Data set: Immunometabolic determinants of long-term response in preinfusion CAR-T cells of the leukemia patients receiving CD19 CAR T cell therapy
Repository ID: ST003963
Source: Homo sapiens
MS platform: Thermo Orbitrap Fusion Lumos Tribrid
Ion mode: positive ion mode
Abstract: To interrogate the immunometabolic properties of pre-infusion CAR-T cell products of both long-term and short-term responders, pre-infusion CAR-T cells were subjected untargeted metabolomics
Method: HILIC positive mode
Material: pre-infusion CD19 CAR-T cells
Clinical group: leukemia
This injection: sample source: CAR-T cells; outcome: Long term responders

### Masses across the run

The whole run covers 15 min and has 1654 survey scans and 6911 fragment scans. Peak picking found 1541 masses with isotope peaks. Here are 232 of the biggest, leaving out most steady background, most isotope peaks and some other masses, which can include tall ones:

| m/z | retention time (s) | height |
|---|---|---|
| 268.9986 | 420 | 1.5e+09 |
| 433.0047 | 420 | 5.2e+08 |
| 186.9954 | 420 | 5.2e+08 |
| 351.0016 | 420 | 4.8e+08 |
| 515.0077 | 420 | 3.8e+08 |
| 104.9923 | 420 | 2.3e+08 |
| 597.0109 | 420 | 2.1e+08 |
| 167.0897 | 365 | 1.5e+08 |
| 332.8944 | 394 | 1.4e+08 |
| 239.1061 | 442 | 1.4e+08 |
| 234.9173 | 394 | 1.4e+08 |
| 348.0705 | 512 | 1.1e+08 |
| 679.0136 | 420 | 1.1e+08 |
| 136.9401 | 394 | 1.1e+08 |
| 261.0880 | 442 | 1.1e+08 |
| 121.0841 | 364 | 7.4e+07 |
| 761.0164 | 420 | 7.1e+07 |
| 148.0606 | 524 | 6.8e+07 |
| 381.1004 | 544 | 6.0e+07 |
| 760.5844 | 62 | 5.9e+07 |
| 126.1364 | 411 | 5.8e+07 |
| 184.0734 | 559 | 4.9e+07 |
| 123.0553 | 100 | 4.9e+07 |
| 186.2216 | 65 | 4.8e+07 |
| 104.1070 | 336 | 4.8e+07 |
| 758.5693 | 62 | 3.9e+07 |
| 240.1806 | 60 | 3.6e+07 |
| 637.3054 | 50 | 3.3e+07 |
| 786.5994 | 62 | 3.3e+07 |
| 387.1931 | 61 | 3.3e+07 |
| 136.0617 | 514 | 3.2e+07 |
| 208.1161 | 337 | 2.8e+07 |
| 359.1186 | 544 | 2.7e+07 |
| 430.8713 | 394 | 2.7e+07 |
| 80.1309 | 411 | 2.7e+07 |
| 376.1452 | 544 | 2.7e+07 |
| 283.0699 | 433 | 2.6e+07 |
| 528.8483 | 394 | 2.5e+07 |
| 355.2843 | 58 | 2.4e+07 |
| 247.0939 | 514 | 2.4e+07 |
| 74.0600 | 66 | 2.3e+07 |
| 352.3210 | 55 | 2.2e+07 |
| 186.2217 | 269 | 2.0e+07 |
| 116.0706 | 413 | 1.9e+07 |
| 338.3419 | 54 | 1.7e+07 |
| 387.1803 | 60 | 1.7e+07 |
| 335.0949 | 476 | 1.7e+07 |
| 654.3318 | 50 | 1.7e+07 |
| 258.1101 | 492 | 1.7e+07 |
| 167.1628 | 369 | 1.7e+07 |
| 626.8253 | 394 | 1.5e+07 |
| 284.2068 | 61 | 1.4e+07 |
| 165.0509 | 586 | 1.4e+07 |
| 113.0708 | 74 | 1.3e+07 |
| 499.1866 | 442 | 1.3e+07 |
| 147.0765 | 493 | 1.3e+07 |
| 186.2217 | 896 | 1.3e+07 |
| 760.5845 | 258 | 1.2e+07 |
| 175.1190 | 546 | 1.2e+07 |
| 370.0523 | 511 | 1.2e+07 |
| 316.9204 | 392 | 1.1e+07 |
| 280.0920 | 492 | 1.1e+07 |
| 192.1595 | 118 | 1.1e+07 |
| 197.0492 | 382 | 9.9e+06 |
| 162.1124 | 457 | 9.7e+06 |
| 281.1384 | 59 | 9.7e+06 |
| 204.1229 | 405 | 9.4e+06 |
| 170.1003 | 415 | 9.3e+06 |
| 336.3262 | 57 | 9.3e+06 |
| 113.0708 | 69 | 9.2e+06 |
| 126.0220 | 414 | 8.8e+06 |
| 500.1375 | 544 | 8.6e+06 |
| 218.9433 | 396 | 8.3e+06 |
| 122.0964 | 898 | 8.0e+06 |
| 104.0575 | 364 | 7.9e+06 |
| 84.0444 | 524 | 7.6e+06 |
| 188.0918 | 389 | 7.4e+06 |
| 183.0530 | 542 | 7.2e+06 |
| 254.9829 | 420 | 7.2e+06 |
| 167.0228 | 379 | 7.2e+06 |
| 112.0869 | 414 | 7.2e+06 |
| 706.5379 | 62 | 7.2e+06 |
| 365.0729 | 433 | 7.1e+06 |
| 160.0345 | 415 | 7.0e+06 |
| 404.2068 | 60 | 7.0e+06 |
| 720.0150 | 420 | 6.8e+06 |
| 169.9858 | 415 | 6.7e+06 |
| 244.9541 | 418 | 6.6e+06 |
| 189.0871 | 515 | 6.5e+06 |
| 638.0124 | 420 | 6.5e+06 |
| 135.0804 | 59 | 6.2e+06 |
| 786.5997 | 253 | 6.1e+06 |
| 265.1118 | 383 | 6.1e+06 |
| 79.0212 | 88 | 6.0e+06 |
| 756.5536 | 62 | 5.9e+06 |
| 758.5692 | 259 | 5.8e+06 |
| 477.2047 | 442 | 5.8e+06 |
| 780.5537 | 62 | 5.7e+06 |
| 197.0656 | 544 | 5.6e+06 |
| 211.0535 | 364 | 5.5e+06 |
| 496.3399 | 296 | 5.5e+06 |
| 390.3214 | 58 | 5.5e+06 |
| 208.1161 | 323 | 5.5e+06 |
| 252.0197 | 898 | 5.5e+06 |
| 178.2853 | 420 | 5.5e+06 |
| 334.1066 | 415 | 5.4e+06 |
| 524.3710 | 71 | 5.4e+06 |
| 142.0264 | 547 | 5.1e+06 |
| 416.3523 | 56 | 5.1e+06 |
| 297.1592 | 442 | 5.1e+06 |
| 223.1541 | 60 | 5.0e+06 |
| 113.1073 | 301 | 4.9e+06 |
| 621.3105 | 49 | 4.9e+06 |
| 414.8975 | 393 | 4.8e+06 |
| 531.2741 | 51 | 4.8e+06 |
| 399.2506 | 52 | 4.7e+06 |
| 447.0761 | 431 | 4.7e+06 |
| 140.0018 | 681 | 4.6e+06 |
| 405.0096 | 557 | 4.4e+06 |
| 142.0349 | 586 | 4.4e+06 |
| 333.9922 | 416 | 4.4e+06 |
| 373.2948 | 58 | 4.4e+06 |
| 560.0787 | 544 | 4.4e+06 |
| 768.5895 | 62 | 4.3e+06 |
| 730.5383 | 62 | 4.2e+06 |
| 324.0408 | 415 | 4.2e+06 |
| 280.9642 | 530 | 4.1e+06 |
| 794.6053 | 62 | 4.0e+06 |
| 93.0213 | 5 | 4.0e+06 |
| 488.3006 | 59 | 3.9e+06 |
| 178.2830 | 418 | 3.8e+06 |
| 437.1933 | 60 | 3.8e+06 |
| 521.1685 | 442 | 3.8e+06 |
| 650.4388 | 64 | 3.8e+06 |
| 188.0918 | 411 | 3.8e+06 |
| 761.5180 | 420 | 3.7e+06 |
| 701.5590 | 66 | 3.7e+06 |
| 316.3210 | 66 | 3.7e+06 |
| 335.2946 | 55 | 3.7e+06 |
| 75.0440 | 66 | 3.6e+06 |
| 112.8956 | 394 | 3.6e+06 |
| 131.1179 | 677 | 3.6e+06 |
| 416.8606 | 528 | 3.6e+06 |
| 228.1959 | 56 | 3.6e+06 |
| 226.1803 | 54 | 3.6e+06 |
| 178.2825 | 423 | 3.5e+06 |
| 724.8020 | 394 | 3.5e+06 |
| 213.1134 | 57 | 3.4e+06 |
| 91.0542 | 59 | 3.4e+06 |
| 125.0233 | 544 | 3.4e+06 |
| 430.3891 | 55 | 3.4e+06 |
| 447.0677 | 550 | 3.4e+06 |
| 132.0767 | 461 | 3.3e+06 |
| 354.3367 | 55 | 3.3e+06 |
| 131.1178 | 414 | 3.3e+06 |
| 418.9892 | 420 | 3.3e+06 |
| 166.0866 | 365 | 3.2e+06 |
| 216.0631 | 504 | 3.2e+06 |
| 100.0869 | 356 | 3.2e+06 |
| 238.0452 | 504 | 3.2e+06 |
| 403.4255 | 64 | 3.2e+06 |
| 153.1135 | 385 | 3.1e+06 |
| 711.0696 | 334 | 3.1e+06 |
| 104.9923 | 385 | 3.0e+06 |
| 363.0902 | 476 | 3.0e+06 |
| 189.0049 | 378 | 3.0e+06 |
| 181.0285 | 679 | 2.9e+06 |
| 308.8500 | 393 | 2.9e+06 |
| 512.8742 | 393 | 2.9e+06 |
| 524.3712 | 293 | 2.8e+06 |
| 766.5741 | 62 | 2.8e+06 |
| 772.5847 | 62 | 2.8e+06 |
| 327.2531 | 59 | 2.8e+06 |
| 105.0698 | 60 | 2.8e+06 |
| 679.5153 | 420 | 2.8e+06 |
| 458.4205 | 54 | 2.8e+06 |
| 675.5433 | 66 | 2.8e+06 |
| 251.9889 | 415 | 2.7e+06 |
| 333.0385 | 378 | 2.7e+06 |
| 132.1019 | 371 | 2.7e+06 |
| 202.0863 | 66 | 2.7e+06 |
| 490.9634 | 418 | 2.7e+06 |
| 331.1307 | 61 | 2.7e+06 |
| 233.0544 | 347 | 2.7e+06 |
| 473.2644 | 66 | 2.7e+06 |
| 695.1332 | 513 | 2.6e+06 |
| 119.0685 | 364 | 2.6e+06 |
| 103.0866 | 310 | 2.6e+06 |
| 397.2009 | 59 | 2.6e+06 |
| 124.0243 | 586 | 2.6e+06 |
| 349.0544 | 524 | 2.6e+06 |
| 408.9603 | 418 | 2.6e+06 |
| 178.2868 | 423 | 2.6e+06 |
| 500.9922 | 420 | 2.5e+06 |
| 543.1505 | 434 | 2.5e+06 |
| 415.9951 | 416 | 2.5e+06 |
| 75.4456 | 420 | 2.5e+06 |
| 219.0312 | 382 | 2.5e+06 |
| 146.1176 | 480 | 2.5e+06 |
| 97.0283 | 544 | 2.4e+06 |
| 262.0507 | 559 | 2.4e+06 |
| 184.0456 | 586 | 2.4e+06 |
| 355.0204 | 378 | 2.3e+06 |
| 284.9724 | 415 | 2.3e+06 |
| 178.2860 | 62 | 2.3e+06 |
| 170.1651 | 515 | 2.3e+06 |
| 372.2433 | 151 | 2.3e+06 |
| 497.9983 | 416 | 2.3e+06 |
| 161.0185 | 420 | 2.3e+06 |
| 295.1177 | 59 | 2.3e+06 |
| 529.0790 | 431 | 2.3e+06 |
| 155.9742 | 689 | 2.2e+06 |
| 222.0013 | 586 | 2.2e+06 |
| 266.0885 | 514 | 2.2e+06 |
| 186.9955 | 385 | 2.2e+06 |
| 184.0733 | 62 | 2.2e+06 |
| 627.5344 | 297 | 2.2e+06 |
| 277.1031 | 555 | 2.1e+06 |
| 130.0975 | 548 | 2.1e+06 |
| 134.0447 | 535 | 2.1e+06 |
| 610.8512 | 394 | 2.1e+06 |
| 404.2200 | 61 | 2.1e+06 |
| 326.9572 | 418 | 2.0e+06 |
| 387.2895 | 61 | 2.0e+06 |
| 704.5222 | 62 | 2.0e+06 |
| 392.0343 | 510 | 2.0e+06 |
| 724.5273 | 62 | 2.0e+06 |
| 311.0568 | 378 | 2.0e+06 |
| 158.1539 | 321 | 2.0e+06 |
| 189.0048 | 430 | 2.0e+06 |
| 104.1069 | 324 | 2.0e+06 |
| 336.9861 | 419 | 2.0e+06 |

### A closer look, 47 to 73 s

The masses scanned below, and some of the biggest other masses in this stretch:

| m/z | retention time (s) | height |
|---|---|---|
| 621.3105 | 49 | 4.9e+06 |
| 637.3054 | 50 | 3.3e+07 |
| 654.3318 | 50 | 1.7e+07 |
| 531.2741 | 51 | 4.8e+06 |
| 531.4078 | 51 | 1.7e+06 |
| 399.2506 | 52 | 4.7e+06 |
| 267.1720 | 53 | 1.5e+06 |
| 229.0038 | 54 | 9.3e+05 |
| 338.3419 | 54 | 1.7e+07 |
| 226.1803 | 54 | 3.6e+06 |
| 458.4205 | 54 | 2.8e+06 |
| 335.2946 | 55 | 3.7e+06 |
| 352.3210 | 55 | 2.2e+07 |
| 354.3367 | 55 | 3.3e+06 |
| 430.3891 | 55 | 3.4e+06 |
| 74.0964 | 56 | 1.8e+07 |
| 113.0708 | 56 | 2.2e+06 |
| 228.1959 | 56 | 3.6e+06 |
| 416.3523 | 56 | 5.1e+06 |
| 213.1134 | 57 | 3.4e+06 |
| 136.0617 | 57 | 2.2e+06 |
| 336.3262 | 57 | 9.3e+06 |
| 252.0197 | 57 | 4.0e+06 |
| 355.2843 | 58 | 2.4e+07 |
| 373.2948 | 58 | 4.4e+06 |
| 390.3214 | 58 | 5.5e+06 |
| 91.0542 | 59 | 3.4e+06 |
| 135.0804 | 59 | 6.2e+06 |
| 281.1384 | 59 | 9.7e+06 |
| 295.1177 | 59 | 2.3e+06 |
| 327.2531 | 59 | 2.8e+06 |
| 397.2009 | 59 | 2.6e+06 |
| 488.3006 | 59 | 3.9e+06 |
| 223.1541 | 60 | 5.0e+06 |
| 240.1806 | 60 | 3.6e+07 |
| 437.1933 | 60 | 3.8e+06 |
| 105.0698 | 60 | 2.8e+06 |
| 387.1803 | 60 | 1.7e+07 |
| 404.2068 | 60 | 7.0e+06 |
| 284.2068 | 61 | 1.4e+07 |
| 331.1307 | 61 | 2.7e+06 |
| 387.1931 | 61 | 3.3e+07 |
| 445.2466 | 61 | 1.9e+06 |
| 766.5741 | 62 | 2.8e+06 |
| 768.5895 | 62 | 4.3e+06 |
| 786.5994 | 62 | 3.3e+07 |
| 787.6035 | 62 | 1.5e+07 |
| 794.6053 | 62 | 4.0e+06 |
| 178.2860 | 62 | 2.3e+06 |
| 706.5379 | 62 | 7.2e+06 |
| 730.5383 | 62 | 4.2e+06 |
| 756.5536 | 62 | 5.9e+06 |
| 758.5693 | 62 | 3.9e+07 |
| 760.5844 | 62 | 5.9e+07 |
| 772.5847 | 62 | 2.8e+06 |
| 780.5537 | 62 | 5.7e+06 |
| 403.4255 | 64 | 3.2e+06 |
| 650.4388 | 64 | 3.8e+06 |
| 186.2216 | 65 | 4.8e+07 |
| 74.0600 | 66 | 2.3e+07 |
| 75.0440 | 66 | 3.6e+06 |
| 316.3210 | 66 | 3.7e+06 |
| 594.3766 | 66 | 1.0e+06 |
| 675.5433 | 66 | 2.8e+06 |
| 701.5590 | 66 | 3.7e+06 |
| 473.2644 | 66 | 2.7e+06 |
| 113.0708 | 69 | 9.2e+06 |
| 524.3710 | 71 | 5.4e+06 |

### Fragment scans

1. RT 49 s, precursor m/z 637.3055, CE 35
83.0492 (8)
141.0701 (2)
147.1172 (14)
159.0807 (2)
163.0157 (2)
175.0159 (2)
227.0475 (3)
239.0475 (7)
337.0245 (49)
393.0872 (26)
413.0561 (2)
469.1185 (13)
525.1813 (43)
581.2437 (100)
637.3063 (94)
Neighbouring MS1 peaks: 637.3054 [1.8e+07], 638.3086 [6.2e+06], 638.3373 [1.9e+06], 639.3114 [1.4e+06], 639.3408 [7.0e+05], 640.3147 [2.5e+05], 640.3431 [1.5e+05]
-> [M+H]+ of C33H50O8P2; a weak lead is CC(C)(C)c1ccc(OP2(=O)OCC3(CO2)COP(=O)(Oc2ccc(C(C)(C)C)cc2C(C)(C)C)OC3)c(C(C)(C)C)c1 or something close to it. Likely class: Organic phosphoric acids and derivatives.
Possible structures for C33H50O8P2 [M+H]+ (probability): 38% CC(C)(C)c1ccc(OP2(=O)OCC3(CO2)COP(=O)(Oc2ccc(C(C)(C)C)cc2C(C)(C)C)OC3)c(C(C)(C)C)c1; 62% not listed
Assigned peaks: 83.0492 C5H7O+; 147.1172 C11H15+; 239.0475 C11H12O4P+; 337.0245 C11H15O8P2+; 393.0872 C15H23O8P2+; 469.1185 C21H27O8P2+ (C12H24 lost); 525.1813 C25H35O8P2+ (C8H16 lost); 581.2437 C29H43O8P2+ (C4H8 lost); 637.3063 C33H51O8P2+ precursor

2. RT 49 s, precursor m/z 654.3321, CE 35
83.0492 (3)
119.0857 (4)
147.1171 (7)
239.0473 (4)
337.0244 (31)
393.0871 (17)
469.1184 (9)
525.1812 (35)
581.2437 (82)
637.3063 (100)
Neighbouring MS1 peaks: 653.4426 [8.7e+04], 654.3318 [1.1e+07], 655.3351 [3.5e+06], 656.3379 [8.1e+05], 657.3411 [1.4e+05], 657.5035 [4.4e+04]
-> Comes out with scan 1, and together they fit one molecule, C33H50O8P2, as [M+H]+ there and [M+NH4]+ here. The ion is then C33H54NO8P2+.
Possible structures for C33H50O8P2 [M+NH4]+ (probability): 44% CC(C)(C)c1ccc(OP2(=O)OCC3(CO2)COP(=O)(Oc2ccc(C(C)(C)C)cc2C(C)(C)C)OC3)c(C(C)(C)C)c1; 56% not listed
Assigned peaks: 147.1171 C11H15+; 239.0473 C11H12O4P+; 337.0244 C11H15O8P2+; 393.0871 C15H23O8P2+; 469.1184 C21H27O8P2+ (C12H27N lost); 525.1812 C25H35O8P2+ (C8H19N lost); 581.2437 C29H43O8P2+ (C4H11N lost); 637.3063 C33H51O8P2+ (NH3 lost)

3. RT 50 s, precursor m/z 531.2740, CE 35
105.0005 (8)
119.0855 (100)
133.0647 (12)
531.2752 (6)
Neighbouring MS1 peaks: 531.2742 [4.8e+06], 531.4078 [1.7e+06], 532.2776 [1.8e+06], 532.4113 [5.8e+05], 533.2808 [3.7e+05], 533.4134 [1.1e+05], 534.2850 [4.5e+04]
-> Fragments with one fitting formula: 119.0855 C9H11+. Candidate ion formulas, none certain: C28H44NaO6S+ 0.09.

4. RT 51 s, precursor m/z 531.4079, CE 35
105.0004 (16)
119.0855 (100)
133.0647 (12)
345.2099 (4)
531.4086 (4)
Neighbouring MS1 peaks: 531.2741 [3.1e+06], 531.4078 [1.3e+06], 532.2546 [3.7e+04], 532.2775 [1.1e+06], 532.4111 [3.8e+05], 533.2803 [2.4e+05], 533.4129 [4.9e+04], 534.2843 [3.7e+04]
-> [M+H]+ of C30H58O5S; a weak lead is Didodecyl 3,3'-sulphinylbispropionate, CCCCCCCCCCCCOC(=O)CC[S+]([O-])CCC(=O)OCCCCCCCCCCCC or something close to it. The spectrum may be mixed.
Assigned peaks: 105.0004 C3H5O2S+; 119.0855 C9H11+; 133.0647 C9H9O+; 531.4086 C30H59O5S+ precursor

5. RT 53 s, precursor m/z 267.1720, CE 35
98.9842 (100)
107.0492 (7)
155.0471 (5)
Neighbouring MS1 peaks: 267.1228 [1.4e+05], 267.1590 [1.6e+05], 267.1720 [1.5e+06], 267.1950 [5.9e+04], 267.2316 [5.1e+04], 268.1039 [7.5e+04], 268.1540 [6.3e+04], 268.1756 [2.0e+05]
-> Likely Tributyl phosphate, CCCCOP(=O)(OCCCC)OCCCC (C12H27O4P, [M+H]+). Likely class: Organic phosphoric acids and derivatives.
Possible structures for C12H27O4P [M+H]+ (probability): 89% Tributyl phosphate, CCCCOP(=O)(OCCCC)OCCCC; 11% not listed
Assigned peaks: 98.9842 H4O4P+ (C12H24 lost); 107.0492 C7H7O+; 155.0471 C4H12O4P+ (C8H16 lost)

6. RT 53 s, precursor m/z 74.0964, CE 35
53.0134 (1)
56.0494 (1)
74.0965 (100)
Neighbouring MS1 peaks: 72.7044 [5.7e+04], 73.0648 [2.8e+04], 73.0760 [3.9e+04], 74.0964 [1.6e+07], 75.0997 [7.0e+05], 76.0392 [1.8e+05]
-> Best ion formula, uncertain: C4H12N+. This scan alone may not settle the call.

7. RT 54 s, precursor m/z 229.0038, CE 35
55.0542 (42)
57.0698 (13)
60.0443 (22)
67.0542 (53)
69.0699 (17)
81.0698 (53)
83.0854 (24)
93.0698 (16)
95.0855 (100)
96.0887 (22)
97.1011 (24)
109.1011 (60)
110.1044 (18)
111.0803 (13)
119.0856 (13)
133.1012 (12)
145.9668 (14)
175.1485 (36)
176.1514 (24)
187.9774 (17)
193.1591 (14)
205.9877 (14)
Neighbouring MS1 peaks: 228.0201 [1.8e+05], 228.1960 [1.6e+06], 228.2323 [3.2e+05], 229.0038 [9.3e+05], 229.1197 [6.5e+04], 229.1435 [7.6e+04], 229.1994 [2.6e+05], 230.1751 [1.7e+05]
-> Reads as inorganic or metal-containing ion. This scan alone may not settle the call.

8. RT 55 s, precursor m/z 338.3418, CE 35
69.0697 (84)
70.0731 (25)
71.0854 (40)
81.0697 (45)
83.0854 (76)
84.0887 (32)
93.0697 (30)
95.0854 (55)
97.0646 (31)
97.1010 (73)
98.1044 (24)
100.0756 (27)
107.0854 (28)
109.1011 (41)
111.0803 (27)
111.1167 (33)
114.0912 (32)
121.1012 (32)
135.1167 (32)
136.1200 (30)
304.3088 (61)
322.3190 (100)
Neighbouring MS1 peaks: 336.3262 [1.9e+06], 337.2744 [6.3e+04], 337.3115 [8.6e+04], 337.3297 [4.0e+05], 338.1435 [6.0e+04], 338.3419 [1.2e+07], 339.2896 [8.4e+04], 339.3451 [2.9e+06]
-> Ion C22H44NO+, likely [M+H]+ of C22H43NO; structure open.
Assigned peaks: 69.0697 C5H9+; 71.0854 C5H11+; 81.0697 C6H9+; 83.0854 C6H11+; 93.0697 C7H9+; 95.0854 C7H11+; 97.0646 C6H9O+; 97.1010 C7H13+; 100.0756 C5H10NO+; 107.0854 C8H11+; 109.1011 C8H13+; 111.0803 C7H11O+; 111.1167 C8H15+; 114.0912 C6H12NO+; 121.1012 C9H13+; 135.1167 C10H15+

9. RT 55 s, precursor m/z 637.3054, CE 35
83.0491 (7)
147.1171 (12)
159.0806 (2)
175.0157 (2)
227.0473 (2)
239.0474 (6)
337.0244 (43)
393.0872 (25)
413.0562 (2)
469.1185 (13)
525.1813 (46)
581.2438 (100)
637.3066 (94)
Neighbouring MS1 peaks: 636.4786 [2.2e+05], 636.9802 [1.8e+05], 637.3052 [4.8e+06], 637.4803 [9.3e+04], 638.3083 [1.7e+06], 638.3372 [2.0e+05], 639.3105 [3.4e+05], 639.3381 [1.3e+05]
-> [M+H]+ of C33H50O8P2; a weak lead is CC(C)(C)c1ccc(OP2(=O)OCC3(CO2)COP(=O)(Oc2ccc(C(C)(C)C)cc2C(C)(C)C)OC3)c(C(C)(C)C)c1 or something close to it. Likely class: Organic phosphoric acids and derivatives.
Possible structures for C33H50O8P2 [M+H]+ (probability): 38% CC(C)(C)c1ccc(OP2(=O)OCC3(CO2)COP(=O)(Oc2ccc(C(C)(C)C)cc2C(C)(C)C)OC3)c(C(C)(C)C)c1; 62% not listed
Assigned peaks: 83.0491 C5H7O+; 147.1171 C11H15+; 239.0474 C11H12O4P+; 337.0244 C11H15O8P2+; 393.0872 C15H23O8P2+; 469.1185 C21H27O8P2+ (C12H24 lost); 525.1813 C25H35O8P2+ (C8H16 lost); 581.2438 C29H43O8P2+ (C4H8 lost); 637.3066 C33H51O8P2+ precursor

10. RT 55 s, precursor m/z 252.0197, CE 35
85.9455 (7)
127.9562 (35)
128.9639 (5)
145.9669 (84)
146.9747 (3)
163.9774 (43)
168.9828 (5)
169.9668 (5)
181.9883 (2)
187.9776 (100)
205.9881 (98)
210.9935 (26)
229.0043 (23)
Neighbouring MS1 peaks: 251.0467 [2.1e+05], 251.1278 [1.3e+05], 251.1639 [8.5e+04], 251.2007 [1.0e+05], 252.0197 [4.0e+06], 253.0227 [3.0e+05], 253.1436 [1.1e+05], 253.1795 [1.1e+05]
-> Reads as inorganic or metal-containing ion.

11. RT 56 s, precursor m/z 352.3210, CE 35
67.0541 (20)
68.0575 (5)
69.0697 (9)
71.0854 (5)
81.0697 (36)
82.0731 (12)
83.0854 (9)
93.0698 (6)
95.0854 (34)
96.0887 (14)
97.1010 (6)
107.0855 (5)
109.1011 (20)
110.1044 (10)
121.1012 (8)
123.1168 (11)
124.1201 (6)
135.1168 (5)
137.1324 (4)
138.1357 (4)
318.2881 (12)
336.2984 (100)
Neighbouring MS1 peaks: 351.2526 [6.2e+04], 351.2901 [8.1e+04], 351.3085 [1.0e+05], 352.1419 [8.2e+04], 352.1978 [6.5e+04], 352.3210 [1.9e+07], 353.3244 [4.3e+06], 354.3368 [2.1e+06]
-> Ion formula C22H42NO2+; adduct and structure open. Much of the strong signal is not assigned to this ion.

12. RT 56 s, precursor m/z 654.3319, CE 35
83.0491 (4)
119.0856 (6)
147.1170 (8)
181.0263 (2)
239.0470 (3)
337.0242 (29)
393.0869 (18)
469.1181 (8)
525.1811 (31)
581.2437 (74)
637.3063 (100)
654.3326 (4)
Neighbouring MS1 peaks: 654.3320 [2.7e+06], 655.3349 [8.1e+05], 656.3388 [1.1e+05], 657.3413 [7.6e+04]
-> Elutes with scan 1, and the two masses fit one molecule, C33H50O8P2, as [M+H]+ there and [M+NH4]+ here. The ion is then C33H54NO8P2+.
Possible structures for C33H50O8P2 [M+NH4]+ (probability): 44% CC(C)(C)c1ccc(OP2(=O)OCC3(CO2)COP(=O)(Oc2ccc(C(C)(C)C)cc2C(C)(C)C)OC3)c(C(C)(C)C)c1; 56% not listed
Assigned peaks: 83.0491 C5H7O+; 119.0856 C9H11+; 147.1170 C11H15+; 337.0242 C11H15O8P2+; 393.0869 C15H23O8P2+; 469.1181 C21H27O8P2+ (C12H27N lost); 525.1811 C25H35O8P2+ (C8H19N lost); 581.2437 C29H43O8P2+ (C4H11N lost); 637.3063 C33H51O8P2+ (NH3 lost); 654.3326 C33H54NO8P2+ precursor

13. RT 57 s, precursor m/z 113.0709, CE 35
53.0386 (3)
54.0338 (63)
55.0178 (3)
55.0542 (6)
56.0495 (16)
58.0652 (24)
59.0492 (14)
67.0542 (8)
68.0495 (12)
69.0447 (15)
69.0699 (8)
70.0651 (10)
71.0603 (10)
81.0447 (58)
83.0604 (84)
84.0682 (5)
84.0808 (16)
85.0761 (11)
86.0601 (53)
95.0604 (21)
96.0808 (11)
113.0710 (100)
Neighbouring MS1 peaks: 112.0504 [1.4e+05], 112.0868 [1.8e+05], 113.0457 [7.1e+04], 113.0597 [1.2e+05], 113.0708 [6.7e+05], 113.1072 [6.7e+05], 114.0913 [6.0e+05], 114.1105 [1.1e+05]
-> Ion C5H9N2O+, likely [M+H]+ of C5H8N2O; structure open. The spectrum may be mixed.
Assigned peaks: 54.0338 C3H4N+ (C2H5NO lost); 55.0178 C3H3O+ (C2H6N2 lost); 55.0542 C4H7+ (CH2N2O lost); 56.0495 C3H6N+ (C2H3NO lost); 58.0652 C3H8N+ (C2HNO lost); 59.0492 C3H7O+ (C2H2N2 lost); 68.0495 C4H6N+ (CH3NO lost); 69.0447 C3H5N2+ (C2H4O lost); 70.0651 C4H8N+ (HNCO lost); 71.0603 C3H7N2+ (C2H2O lost); 81.0447 C4H5N2+ (CH4O lost); 83.0604 C4H7N2+ (CH2O lost); 85.0761 C4H9N2+ (CO lost); 86.0601 C4H8NO+ (HCN lost); 95.0604 C5H7N2+ (H2O lost); 113.0710 C5H9N2O+ precursor

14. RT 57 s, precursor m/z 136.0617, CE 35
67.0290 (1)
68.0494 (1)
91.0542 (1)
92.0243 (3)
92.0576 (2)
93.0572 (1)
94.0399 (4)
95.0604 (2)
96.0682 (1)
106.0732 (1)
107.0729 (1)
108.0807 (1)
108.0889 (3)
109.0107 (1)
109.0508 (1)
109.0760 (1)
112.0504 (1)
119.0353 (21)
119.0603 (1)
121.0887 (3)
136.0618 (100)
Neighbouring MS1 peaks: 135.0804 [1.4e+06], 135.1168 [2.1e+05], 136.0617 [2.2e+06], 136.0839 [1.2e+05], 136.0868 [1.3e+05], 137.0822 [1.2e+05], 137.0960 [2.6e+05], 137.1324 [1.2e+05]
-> Ion formula C5H6N5+; adduct and structure open. Likely class: Imidazopyrimidines. This scan alone may not settle the call.
Assigned peaks: 67.0290 C3H3N2+ (C2H3N3 lost); 92.0243 C4H2N3+ (CH4N2 lost); 94.0399 C4H4N3+ (CH2N2 lost); 109.0508 C4H5N4+ (HCN lost); 119.0353 C5H3N4+ (NH3 lost); 136.0618 C5H6N5+ precursor

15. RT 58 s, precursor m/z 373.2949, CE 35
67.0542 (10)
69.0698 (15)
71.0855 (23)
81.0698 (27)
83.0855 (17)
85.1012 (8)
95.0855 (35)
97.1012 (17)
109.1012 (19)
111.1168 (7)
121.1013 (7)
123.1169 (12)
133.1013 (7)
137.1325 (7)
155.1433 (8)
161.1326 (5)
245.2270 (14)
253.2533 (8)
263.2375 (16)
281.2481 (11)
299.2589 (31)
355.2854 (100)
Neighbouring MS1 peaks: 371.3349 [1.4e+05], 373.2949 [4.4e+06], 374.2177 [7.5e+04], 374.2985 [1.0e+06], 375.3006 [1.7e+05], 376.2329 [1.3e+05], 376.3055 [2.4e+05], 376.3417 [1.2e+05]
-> Tentatively the lipid MG 18:1;O (C21H40O5, [M+H]+).
Assigned peaks: 67.0542 C5H7+; 69.0698 C5H9+; 71.0855 C5H11+; 81.0698 C6H9+; 83.0855 C6H11+; 85.1012 C6H13+; 95.0855 C7H11+; 97.1012 C7H13+; 109.1012 C8H13+; 111.1168 C8H15+; 121.1013 C9H13+; 123.1169 C9H15+; 133.1013 C10H13+; 137.1325 C10H17+; 155.1433 C10H19O+; 161.1326 C12H17+; 245.2270 C18H29+; 253.2533 C17H33O+ (C4H8O4 lost); 263.2375 C18H31O+; 281.2481 C18H33O2+ (C3H8O3 lost); 299.2589 C18H35O3+ (C3H6O2 lost); 355.2854 C21H39O4+ (H2O lost)

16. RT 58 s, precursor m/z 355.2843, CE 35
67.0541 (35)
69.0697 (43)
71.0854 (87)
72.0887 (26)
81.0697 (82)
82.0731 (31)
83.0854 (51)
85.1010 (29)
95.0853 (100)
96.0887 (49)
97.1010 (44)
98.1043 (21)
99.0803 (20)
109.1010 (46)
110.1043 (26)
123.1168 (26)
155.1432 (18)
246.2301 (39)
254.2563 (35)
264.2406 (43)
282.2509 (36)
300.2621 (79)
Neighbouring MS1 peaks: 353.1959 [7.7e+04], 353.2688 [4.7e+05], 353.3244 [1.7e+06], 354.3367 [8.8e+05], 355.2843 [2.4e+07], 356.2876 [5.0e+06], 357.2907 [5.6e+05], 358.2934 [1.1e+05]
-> Comes out with scan 15, and together they fit one molecule, C21H40O5, as [M+H]+ there and [M+H-H2O]+ here. That would make the ion C21H39O4+.
Assigned peaks: 67.0541 C5H7+; 69.0697 C5H9+; 71.0854 C5H11+; 81.0697 C6H9+; 83.0854 C6H11+; 85.1010 C6H13+; 95.0853 C7H11+; 97.1010 C7H13+; 99.0803 C6H11O+; 109.1010 C8H13+; 123.1168 C9H15+; 155.1432 C10H19O+

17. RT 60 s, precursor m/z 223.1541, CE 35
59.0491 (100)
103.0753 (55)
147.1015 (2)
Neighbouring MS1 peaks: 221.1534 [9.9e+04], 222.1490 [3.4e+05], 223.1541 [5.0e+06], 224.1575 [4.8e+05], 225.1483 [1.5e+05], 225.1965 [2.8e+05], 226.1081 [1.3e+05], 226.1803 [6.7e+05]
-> Likely Tetraglyme, COCCOCCOCCOCCOC (C10H22O5, [M+H]+). Likely class: Organooxygen compounds.
Possible structures for C10H22O5 [M+H]+ (probability): 78% Tetraglyme, COCCOCCOCCOCCOC; 22% not listed
Assigned peaks: 59.0491 C3H7O+ (C7H16O4 lost); 103.0753 C5H11O2+ from *CCOCCOC

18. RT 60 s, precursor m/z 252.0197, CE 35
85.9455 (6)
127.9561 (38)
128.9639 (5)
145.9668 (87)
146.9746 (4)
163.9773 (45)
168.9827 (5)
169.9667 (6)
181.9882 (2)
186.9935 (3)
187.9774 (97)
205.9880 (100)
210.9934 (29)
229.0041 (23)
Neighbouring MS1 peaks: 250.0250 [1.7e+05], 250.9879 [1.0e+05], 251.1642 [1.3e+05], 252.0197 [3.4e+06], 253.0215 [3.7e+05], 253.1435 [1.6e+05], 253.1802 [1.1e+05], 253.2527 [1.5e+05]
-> Reads as inorganic or metal-containing ion.

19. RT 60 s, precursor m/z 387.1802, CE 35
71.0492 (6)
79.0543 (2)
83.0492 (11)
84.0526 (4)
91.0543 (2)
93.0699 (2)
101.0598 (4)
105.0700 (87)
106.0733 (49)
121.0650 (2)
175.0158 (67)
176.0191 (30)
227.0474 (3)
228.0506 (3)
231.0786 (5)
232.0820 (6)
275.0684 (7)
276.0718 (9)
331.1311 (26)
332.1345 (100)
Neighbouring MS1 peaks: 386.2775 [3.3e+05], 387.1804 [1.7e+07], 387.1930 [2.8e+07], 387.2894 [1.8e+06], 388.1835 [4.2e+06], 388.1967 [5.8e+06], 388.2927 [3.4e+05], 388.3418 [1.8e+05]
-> Ion C22H27O6+, likely [M+H]+ of C22H26O6; structure open. Much of the strong signal is not assigned to this ion. The spectrum may be mixed.

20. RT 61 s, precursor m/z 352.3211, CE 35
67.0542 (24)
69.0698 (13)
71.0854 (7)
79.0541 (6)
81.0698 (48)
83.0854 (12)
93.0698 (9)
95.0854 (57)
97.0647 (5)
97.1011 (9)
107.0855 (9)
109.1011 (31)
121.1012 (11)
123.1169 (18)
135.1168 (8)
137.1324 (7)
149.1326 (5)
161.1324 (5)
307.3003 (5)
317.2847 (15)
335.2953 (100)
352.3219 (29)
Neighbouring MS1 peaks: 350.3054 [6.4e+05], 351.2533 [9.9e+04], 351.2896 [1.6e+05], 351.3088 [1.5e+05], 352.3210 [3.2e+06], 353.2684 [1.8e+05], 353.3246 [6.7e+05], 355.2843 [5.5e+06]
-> Ion C22H42NO2+, likely [M+NH4]+ of C22H38O2; structure open.
Assigned peaks: 67.0542 C5H7+; 69.0698 C5H9+; 71.0854 C5H11+; 79.0541 C6H7+; 81.0698 C6H9+; 83.0854 C6H11+; 93.0698 C7H9+; 95.0854 C7H11+; 97.0647 C6H9O+; 97.1011 C7H13+; 107.0855 C8H11+; 109.1011 C8H13+; 121.1012 C9H13+; 123.1169 C9H15+; 135.1168 C10H15+; 137.1324 C10H17+; 149.1326 C11H17+; 161.1324 C12H17+; 307.3003 C21H39O+ (CH3NO lost); 317.2847 C22H37O+ (H2O + NH3 lost); 335.2953 C22H39O2+ (NH3 lost); 352.3219 C22H42NO2+ precursor

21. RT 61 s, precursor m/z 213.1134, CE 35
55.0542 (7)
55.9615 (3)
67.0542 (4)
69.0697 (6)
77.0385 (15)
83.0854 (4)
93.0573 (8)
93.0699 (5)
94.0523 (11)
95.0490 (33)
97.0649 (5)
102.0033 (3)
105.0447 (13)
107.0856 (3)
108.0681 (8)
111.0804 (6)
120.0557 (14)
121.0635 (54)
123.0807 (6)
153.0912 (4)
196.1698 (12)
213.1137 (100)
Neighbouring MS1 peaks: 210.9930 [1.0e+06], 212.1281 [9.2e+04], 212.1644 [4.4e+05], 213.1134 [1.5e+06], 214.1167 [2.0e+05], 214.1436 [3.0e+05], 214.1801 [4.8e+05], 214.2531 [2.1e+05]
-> [M+H]+ of C12H12N4; best candidate, uncertain: Chrysoidine G, Nc1ccc(N=Nc2ccccc2)c(N)c1. Likely class: Benzene and substituted derivatives.
Possible structures for C12H12N4 [M+H]+ (probability): 70% Chrysoidine G, Nc1ccc(N=Nc2ccccc2)c(N)c1; 3% Nc1ccc(N=Nc2ccccc2)cc1N (in silico); 27% not listed
Assigned peaks: 55.0542 C4H7+ (C8H6N4 lost); 67.0542 C5H7+ (C7H6N4 lost); 69.0697 C5H9+ (C7H4N4 lost); 77.0385 C6H5+ (C6H8N4 lost); 93.0573 C6H7N+•; 93.0699 C7H9+ (C5H4N4 lost); 94.0523 C5H6N2+•; 105.0447 C6H5N2+ (C6H8N2 lost); 107.0856 C8H11+ (C4H2N4 lost); 108.0681 C6H8N2+•; 120.0557 C6H6N3+ (C6H7N lost); 121.0635 C6H7N3+•; 213.1137 C12H13N4+ precursor

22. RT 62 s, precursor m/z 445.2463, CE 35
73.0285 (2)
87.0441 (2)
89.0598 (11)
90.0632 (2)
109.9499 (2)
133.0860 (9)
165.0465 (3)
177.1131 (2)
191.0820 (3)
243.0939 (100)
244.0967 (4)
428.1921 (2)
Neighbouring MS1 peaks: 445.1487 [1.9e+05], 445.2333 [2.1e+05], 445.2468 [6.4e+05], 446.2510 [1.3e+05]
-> Fragments with one fitting formula: 133.0860 C6H13O3+, 89.0598 C4H9O2+. Candidate ion formulas, none certain: C21H38N2O6P+ 0.31.

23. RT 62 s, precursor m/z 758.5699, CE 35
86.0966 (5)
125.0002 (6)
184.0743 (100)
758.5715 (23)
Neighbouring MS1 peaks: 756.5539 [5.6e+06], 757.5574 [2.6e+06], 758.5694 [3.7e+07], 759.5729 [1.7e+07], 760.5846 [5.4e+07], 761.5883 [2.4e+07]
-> Tentatively the lipid PC 34:2 (C42H80NO8P, [M+H]+). This spectrum alone may not be enough to confirm it.
Assigned peaks: 86.0966 C5H12N+; 125.0002 C2H6O4P+; 184.0743 C5H15NO4P+; 758.5715 C42H81NO8P+ precursor

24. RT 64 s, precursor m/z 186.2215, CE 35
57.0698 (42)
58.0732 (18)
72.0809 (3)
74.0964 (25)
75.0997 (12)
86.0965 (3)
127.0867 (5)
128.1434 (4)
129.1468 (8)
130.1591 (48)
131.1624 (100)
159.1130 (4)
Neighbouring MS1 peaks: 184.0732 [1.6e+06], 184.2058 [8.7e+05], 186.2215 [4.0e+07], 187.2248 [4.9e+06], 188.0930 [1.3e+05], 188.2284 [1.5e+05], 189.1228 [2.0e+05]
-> Ion formula C12H28N+; adduct and structure open. Much of the strong signal is not assigned to this ion.

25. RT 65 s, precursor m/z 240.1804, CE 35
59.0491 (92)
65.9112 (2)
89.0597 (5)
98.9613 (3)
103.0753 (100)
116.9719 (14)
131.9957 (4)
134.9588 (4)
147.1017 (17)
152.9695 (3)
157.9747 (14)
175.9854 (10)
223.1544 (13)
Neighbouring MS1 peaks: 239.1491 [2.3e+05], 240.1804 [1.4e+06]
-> Comes out with scan 17, and together they fit one molecule, C10H22O5, as [M+H]+ there and [M+NH4]+ here. [M+NH4]+ of C10H22O5; best candidate, uncertain: Tetraglyme, COCCOCCOCCOCCOC. Likely class: Organooxygen compounds.
Possible structures for C10H22O5 [M+NH4]+ (probability): 60% Tetraglyme, COCCOCCOCCOCCOC; 40% not listed
Assigned peaks: 59.0491 C3H7O+; 89.0597 C4H9O2+; 103.0753 C5H11O2+; 147.1017 C7H15O3+; 223.1544 C10H23O5+ (NH3 lost)

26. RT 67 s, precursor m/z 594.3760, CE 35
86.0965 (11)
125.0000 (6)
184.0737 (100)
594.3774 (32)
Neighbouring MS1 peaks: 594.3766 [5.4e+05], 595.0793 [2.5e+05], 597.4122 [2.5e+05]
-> Likely the lipid PC 21:1;O (C29H56NO9P, [M+H]+).
Assigned peaks: 86.0965 C5H12N+; 125.0000 C2H6O4P+; 184.0737 C5H15NO4P+; 594.3774 C29H57NO9P+ precursor

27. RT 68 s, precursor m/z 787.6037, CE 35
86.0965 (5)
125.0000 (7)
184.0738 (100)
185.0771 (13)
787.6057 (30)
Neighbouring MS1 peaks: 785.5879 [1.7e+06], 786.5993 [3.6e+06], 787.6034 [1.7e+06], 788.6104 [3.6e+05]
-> Ion formula C44H85NO8P+; adduct and structure open. Likely class: Glycerophospholipids. What was isolated is the M+1 isotope of that ion.

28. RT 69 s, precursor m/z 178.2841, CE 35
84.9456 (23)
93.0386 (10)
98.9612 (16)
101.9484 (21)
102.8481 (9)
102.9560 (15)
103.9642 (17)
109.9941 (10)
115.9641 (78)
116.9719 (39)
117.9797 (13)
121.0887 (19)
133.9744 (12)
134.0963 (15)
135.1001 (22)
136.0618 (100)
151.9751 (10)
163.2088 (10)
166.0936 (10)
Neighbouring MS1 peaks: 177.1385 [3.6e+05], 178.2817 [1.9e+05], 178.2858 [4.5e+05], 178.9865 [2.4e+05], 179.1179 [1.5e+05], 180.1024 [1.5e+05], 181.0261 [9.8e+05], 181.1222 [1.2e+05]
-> Unknown.

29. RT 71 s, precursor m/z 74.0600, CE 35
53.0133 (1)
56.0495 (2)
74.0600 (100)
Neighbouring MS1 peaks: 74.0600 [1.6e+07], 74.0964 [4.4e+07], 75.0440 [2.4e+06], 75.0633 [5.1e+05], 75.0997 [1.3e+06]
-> Ion C3H8NO+, likely [M+H]+ of C3H7NO; structure open. This scan alone may not settle the call. The spectrum may be mixed.
Possible structures for C3H7NO [M+H]+ (probability): 24% N-Methylacetamide, CNC(C)=O; 10% Dimethylformamide, CN(C)C=O; 4% Propanamide, CCC(N)=O; 4% Oxazolidine, C1COCN1; 3% Acetone oxime, CC(C)=NO; 55% not listed
Assigned peaks: 56.0495 C3H6N+ (H2O lost); 74.0600 C3H8NO+ precursor

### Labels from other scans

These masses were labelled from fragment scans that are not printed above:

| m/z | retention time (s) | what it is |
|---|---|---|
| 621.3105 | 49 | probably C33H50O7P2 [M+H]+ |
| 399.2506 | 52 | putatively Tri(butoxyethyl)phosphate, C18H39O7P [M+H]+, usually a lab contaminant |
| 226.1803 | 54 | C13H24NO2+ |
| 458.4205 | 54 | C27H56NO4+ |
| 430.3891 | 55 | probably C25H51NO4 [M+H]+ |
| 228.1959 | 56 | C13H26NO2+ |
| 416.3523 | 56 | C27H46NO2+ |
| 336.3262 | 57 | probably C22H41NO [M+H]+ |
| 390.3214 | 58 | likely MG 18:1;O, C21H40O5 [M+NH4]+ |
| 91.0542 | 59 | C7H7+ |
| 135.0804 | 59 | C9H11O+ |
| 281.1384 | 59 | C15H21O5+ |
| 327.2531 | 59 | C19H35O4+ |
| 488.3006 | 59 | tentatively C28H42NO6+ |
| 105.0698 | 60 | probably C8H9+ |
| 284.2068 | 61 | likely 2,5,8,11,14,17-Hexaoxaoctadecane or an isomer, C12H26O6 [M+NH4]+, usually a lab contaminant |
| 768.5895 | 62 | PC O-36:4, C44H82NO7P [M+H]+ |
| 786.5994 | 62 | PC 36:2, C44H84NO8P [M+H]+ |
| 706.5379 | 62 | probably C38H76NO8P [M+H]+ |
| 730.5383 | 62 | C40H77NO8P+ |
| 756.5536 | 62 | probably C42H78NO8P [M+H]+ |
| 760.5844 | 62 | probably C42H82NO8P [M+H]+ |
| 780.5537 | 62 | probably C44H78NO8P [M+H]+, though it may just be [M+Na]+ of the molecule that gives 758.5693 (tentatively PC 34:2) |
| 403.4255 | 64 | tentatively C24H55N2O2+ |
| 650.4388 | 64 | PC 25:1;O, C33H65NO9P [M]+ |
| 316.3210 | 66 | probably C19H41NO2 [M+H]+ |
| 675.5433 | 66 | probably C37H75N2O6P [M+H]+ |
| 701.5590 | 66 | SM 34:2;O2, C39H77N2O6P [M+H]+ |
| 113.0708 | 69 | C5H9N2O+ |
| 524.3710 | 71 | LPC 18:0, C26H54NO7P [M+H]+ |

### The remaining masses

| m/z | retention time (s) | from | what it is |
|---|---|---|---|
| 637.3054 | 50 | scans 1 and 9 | tentatively CC(C)(C)c1ccc(OP2(=O)OCC3(CO2)COP(=O)(Oc2ccc(C(C)(C)C)cc2C(C)(C)C)OC3)c(C(C)(C)C)c1 or an isomer, C33H50O8P2 [M+H]+, usually a lab contaminant |
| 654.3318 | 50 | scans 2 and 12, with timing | probably [M+NH4]+ of the molecule that gives 637.3054 (C33H50O8P2), usually a lab contaminant |
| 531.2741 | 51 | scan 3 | not assigned |
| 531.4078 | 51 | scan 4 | tentatively Didodecyl 3,3'-sulphinylbispropionate or an isomer, C30H58O5S [M+H]+ (the spectrum may be mixed), usually a lab contaminant |
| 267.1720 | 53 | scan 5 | likely Tributyl phosphate, C12H27O4P [M+H]+, usually a lab contaminant |
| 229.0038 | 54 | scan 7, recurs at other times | probably an inorganic or metal-containing ion (perhaps background, or a peak's tail) |
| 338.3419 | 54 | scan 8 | probably C22H43NO [M+H]+ |
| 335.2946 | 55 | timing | probably [M+H]+ of the molecule that gives 352.3210 (C22H38O2) |
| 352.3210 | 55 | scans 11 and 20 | probably C22H38O2 [M+NH4]+ |
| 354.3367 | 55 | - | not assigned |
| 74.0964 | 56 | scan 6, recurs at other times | tentatively C4H12N+ (perhaps background, or a peak's tail) |
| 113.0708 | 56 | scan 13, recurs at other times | probably C5H8N2O [M+H]+ (the spectrum may be mixed) (perhaps background, or a peak's tail) |
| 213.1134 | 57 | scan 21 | tentatively Chrysoidine G, C12H12N4 [M+H]+ |
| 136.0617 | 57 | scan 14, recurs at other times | probably C5H6N5+ (perhaps background, or a peak's tail) |
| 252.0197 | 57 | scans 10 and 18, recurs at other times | probably an inorganic or metal-containing ion (perhaps background, or a peak's tail) |
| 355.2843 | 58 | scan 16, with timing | probably [M+H-H2O]+ of the molecule that gives 390.3214 (likely MG 18:1;O) |
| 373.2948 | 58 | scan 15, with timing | probably [M+H]+ of the molecule that gives 390.3214 (likely MG 18:1;O) |
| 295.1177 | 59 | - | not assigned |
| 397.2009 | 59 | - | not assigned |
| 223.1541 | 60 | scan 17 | likely Tetraglyme, C10H22O5 [M+H]+, usually a lab contaminant |
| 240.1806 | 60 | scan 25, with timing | probably [M+NH4]+ of the molecule that gives 223.1541 (likely Tetraglyme), usually a lab contaminant |
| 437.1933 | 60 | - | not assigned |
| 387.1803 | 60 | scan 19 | probably C22H26O6 [M+H]+ (the spectrum may be mixed) |
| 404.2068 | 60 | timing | probably [M+NH4]+ of the molecule that gives 387.1803 (C22H26O6) |
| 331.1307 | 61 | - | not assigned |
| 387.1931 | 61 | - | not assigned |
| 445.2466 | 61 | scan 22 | not assigned |
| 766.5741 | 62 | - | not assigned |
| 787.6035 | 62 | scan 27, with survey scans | probably an isotope peak of 786.5994 |
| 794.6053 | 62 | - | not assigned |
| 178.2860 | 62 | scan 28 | not assigned |
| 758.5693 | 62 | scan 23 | tentatively PC 34:2, C42H80NO8P [M+H]+ |
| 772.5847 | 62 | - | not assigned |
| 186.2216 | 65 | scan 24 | probably C12H28N+ (the spectrum may be mixed) |
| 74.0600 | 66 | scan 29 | probably C3H7NO [M+H]+ (the spectrum may be mixed) |
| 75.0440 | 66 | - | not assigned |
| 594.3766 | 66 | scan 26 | likely PC 21:1;O, C29H56NO9P [M+H]+ |
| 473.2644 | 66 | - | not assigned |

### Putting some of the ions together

- At 50 s, 2 masses probably come from one molecule, tentatively CC(C)(C)c1ccc(OP2(=O)OCC3(CO2)COP(=O)(Oc2ccc(C(C)(C)C)cc2C(C)(C)C)OC3)c(C(C)(C)C)c1 or an isomer (C33H50O8P2), usually a lab contaminant: 637.3054 [M+H]+ and 654.3318 [M+NH4]+.
- At 55 s, 2 masses probably come from one molecule, C22H38O2: 352.3210 [M+NH4]+ and 335.2946 [M+H]+.
- At 58 s, 3 masses probably come from one molecule, likely MG 18:1;O (C21H40O5): 390.3214 [M+NH4]+, 373.2948 [M+H]+ and 355.2843 [M+H-H2O]+.
- At 60 s, 2 masses probably come from one molecule, likely Tetraglyme (C10H22O5), usually a lab contaminant: 223.1541 [M+H]+ and 240.1806 [M+NH4]+.
- At 60 s, 2 masses probably come from one molecule, C22H26O6: 387.1803 [M+H]+ and 404.2068 [M+NH4]+.